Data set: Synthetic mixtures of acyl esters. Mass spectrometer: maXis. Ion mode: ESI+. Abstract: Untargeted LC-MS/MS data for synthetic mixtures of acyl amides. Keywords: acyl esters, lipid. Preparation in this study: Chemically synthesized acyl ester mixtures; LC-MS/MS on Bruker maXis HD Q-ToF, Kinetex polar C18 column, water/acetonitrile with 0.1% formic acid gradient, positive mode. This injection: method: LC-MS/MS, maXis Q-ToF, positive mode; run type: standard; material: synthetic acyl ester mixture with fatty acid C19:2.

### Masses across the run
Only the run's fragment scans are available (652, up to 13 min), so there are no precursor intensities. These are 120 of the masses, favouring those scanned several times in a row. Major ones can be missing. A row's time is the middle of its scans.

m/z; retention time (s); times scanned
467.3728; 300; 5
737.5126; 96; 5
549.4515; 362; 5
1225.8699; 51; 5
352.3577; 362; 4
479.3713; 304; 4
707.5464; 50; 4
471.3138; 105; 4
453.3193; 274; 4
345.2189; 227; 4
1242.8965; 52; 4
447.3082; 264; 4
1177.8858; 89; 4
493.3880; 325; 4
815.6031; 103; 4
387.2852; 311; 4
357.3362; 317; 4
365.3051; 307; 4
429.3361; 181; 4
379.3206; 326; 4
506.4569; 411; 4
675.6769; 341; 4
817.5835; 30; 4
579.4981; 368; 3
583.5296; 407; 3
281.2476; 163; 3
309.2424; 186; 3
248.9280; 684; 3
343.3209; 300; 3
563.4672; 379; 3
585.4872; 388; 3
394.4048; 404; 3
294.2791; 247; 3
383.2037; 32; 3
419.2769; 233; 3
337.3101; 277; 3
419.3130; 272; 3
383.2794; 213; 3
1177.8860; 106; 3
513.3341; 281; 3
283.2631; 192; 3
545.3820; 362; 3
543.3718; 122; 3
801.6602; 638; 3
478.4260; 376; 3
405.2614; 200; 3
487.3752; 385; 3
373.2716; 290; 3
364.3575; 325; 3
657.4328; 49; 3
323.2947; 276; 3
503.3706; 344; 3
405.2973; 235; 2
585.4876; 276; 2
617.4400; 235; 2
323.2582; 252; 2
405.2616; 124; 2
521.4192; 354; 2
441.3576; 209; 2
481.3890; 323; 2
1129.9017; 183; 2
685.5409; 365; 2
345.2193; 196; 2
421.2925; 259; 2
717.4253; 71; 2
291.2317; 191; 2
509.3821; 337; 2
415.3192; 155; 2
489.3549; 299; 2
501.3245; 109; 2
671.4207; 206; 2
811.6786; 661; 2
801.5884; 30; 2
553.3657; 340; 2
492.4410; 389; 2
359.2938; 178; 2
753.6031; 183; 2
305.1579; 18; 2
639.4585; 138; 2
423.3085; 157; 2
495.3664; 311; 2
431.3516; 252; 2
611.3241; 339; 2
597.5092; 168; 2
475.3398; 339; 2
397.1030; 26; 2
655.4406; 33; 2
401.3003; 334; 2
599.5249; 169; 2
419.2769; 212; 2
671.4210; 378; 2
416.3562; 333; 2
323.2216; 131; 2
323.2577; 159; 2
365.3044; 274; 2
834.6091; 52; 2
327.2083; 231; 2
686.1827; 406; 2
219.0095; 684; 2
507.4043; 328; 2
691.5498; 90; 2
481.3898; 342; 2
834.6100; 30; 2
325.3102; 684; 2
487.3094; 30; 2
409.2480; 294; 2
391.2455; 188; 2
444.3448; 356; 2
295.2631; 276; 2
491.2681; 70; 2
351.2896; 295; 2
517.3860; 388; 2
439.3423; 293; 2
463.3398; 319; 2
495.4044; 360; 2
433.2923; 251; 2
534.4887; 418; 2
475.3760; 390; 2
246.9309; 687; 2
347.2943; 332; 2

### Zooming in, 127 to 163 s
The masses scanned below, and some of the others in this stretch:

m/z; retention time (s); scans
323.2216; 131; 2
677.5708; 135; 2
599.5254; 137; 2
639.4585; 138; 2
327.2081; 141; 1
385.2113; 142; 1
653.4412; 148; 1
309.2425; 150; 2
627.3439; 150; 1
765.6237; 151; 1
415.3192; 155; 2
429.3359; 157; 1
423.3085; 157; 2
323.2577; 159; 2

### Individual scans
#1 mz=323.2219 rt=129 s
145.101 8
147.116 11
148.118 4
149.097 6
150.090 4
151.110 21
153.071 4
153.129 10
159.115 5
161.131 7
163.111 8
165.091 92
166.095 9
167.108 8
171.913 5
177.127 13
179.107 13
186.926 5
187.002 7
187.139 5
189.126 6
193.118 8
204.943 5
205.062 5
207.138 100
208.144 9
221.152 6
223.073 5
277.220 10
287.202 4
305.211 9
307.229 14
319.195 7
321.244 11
C19H31O4+; most likely C19H30O4 as [M+H]+. No structure assigned.
Peaks:
163.111 C11H15O+
165.091 C10H13O2+
177.127 C12H17O+
179.107 C11H15O2+
189.126 C13H17O+
207.138 C13H19O2+
305.211 C19H29O3+ (H2O lost)

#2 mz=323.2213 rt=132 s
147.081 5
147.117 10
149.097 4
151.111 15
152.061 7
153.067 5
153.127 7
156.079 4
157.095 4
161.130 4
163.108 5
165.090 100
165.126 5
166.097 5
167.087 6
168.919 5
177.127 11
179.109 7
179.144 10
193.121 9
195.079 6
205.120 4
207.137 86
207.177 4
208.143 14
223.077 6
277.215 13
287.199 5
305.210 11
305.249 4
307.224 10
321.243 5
C19H31O4+; most likely C19H30O4 as [M+H]+. No structure assigned.
Peaks:
147.081 C10H11O+
165.090 C10H13O2+
177.127 C12H17O+
179.144 C12H19O+
193.121 C12H17O2+
207.137 C13H19O2+
277.215 C18H29O2+ (CH2O2 lost)
287.199 C19H27O2+ (2 H2O lost)
305.210 C19H29O3+ (H2O lost)

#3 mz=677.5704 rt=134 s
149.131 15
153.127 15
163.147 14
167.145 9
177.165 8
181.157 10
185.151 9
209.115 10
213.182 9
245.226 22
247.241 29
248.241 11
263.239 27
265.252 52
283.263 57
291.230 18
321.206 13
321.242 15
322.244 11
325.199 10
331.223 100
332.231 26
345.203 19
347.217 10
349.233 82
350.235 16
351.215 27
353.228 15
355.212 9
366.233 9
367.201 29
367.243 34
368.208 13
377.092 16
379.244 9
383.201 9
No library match. No formula scored well.

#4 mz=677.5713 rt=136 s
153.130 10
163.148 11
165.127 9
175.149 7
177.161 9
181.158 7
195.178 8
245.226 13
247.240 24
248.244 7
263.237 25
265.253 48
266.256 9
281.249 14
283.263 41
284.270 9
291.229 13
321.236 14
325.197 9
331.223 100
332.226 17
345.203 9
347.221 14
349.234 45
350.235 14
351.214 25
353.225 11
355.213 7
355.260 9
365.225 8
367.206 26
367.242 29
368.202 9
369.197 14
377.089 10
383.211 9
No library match. No formula scored well. By mass alone: 165.127 C11H17O+.

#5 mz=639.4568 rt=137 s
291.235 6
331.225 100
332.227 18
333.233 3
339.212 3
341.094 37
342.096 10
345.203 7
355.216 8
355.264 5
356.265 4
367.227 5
Best ion formula, uncertain: C38H64NaO6+.
Peaks:
345.203 C19H30NaO4+

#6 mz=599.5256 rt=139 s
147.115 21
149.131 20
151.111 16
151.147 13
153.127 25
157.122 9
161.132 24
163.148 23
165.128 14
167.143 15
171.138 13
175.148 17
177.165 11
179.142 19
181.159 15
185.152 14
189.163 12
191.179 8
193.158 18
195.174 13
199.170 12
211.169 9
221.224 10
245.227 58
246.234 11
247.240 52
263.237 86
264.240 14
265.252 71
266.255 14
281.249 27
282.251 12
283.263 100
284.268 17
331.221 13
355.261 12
Best ion formula, uncertain: C36H71O6+.
Peaks:
151.147 C11H19+
157.122 C9H17O2+
165.128 C11H17O+
167.143 C11H19O+
171.138 C10H19O2+
179.142 C12H19O+
181.159 C12H21O+
189.163 C14H21+
191.179 C14H23+
193.158 C13H21O+
195.174 C13H23O+
211.169 C13H23O2+
245.227 C18H29+
246.234 C18H30+•
247.240 C18H31+
263.237 C18H31O+
265.252 C18H33O+
283.263 C18H35O2+
Possible structures for C36H70O6 [M+H]+ (probability):
12-hydroxy-2-(12-hydroxyoctadecanoyloxy)octadecanoic acid, CCCCCCC(O)CCCCCCCCCCC(=O)OC(CCCCCCCCCC(O)CCCCCC)C(=O)O (0.04)
CCCCCCC(O)CCCCCCCCCCC(=O)OC(CCCCCC)CCC(O)CCCCCCCC(=O)O (in silico) (0.03)
CCCCCCC(CCCCCCCCCCC(=O)O)OC(=O)CCCCCCCCCCC(O)CCCCCCO (in silico) (0.03)
none of these (0.90)

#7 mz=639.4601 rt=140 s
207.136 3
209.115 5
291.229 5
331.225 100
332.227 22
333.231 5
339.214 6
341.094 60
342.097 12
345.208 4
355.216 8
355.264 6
Best ion formula, uncertain: C38H64NaO6+.
Peaks:
209.115 C10H18NaO3+
339.214 C17H32NaO5+

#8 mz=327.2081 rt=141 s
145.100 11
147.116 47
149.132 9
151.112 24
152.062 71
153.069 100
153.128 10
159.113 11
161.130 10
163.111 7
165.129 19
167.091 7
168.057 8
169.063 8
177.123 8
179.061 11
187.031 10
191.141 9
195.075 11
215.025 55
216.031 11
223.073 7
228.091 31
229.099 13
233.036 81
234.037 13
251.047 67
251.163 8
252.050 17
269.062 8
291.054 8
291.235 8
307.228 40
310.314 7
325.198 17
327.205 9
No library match. No formula scored well. By mass alone: 163.111 C11H15O+, 159.113 C7H15N2O2+.

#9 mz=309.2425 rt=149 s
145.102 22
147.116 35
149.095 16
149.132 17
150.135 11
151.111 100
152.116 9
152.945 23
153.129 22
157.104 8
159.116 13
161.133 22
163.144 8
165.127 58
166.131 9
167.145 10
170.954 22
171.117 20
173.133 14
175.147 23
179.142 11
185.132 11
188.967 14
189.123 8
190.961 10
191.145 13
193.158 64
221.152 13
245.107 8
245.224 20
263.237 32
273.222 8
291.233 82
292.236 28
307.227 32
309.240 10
C19H33O3+; most likely C19H32O3 as [M+H]+. No structure assigned.
Peaks:
149.095 C10H13O+
159.116 C12H15+
165.127 C11H17O+
179.142 C12H19O+
193.158 C13H21O+
263.237 C18H31O+ (CH2O2 lost)
309.240 precursor

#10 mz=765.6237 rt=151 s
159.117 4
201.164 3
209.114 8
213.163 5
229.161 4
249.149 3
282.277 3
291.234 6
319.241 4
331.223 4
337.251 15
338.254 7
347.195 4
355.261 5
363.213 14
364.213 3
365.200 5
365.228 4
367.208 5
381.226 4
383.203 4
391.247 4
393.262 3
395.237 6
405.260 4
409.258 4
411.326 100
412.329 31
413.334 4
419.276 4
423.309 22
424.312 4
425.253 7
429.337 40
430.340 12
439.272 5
Best ion formula, uncertain: C46H85O8+.
Peaks:
213.163 C16H21+
319.241 C24H31+
337.251 C24H33O+
355.261 C24H35O2+
411.326 C28H43O2+
423.309 C25H43O5+
425.253 C23H37O7+

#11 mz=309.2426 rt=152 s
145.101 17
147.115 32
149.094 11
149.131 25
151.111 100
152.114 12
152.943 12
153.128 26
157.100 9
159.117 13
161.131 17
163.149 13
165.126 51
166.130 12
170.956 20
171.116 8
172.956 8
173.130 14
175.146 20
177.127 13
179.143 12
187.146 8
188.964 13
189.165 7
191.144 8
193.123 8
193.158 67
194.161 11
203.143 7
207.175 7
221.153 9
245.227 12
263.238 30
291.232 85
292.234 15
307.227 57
C19H33O3+; most likely C19H32O3 as [M+H]+. No structure assigned.
Peaks:
159.117 C12H15+
165.126 C11H17O+
177.127 C12H17O+
179.143 C12H19O+
191.144 C13H19O+
193.158 C13H21O+
207.175 C14H23O+
221.153 C14H21O2+ (C5H12O lost)
263.238 C18H31O+ (CH2O2 lost)

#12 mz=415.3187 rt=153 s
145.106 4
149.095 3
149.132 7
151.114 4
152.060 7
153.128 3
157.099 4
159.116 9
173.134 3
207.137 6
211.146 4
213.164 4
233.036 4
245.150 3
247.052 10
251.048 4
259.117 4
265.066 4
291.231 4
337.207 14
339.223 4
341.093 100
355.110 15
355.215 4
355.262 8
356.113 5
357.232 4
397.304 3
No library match. No formula scored well. By mass alone: 159.116 C12H15+.

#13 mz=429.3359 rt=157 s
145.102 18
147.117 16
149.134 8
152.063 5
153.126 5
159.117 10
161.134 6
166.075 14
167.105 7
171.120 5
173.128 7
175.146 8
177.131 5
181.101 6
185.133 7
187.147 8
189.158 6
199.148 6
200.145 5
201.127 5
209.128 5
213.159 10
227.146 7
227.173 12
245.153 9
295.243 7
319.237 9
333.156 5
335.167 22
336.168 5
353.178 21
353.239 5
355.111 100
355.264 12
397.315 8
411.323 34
Best ion formula, uncertain: C28H45O3+. Some main peaks are unassigned, so the spectrum may be mixed.

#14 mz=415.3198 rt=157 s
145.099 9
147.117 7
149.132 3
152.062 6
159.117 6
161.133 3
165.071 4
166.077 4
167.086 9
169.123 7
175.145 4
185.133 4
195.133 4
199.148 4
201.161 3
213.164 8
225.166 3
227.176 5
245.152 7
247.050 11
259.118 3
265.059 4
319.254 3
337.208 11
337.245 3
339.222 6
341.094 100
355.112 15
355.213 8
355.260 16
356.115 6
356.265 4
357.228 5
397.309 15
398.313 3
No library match. No formula scored well. Losses from the precursor: H2O to 397.309. By mass alone: 159.117 C12H15+.

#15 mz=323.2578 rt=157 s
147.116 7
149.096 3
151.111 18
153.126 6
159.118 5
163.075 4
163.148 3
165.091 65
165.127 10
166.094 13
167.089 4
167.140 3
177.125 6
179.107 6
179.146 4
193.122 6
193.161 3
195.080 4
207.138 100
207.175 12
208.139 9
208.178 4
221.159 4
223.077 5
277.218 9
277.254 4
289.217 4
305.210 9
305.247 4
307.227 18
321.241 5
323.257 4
C20H35O3+; most likely C20H34O3 as [M+H]+. No structure assigned.
Peaks:
163.075 C10H11O2+
165.091 C10H13O2+
165.127 C11H17O+
179.107 C11H15O2+
193.122 C12H17O2+
207.138 C13H19O2+
305.247 C20H33O2+ (H2O lost)
307.227 C19H31O3+ (CH4 lost)
323.257 precursor

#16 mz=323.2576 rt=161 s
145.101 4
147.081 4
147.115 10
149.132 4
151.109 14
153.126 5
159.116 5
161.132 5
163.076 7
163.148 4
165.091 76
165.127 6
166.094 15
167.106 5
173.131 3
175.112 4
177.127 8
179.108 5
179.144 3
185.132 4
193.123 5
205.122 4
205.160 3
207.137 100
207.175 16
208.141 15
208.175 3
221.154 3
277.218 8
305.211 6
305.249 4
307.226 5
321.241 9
C20H35O3+; most likely C20H34O3 as [M+H]+. No structure assigned.
Peaks:
159.116 C12H15+
163.076 C10H11O2+
165.091 C10H13O2+
165.127 C11H17O+
167.106 C10H15O2+
177.127 C12H17O+
193.123 C12H17O2+
207.137 C13H19O2+
307.226 C19H31O3+ (CH4 lost)

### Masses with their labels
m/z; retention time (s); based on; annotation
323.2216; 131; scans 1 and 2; probably C19H30O4 [M+H]+
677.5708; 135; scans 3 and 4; unknown
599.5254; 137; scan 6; tentatively C36H71O6+
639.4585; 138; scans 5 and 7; tentatively C38H64NaO6+
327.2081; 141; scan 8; unknown
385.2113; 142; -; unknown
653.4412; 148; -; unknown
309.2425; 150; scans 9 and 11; probably C19H32O3 [M+H]+
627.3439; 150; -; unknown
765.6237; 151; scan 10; tentatively C46H85O8+
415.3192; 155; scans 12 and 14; unknown
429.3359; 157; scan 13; tentatively C28H45O3+ (the spectrum may be mixed)
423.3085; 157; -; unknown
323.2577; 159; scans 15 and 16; probably C20H34O3 [M+H]+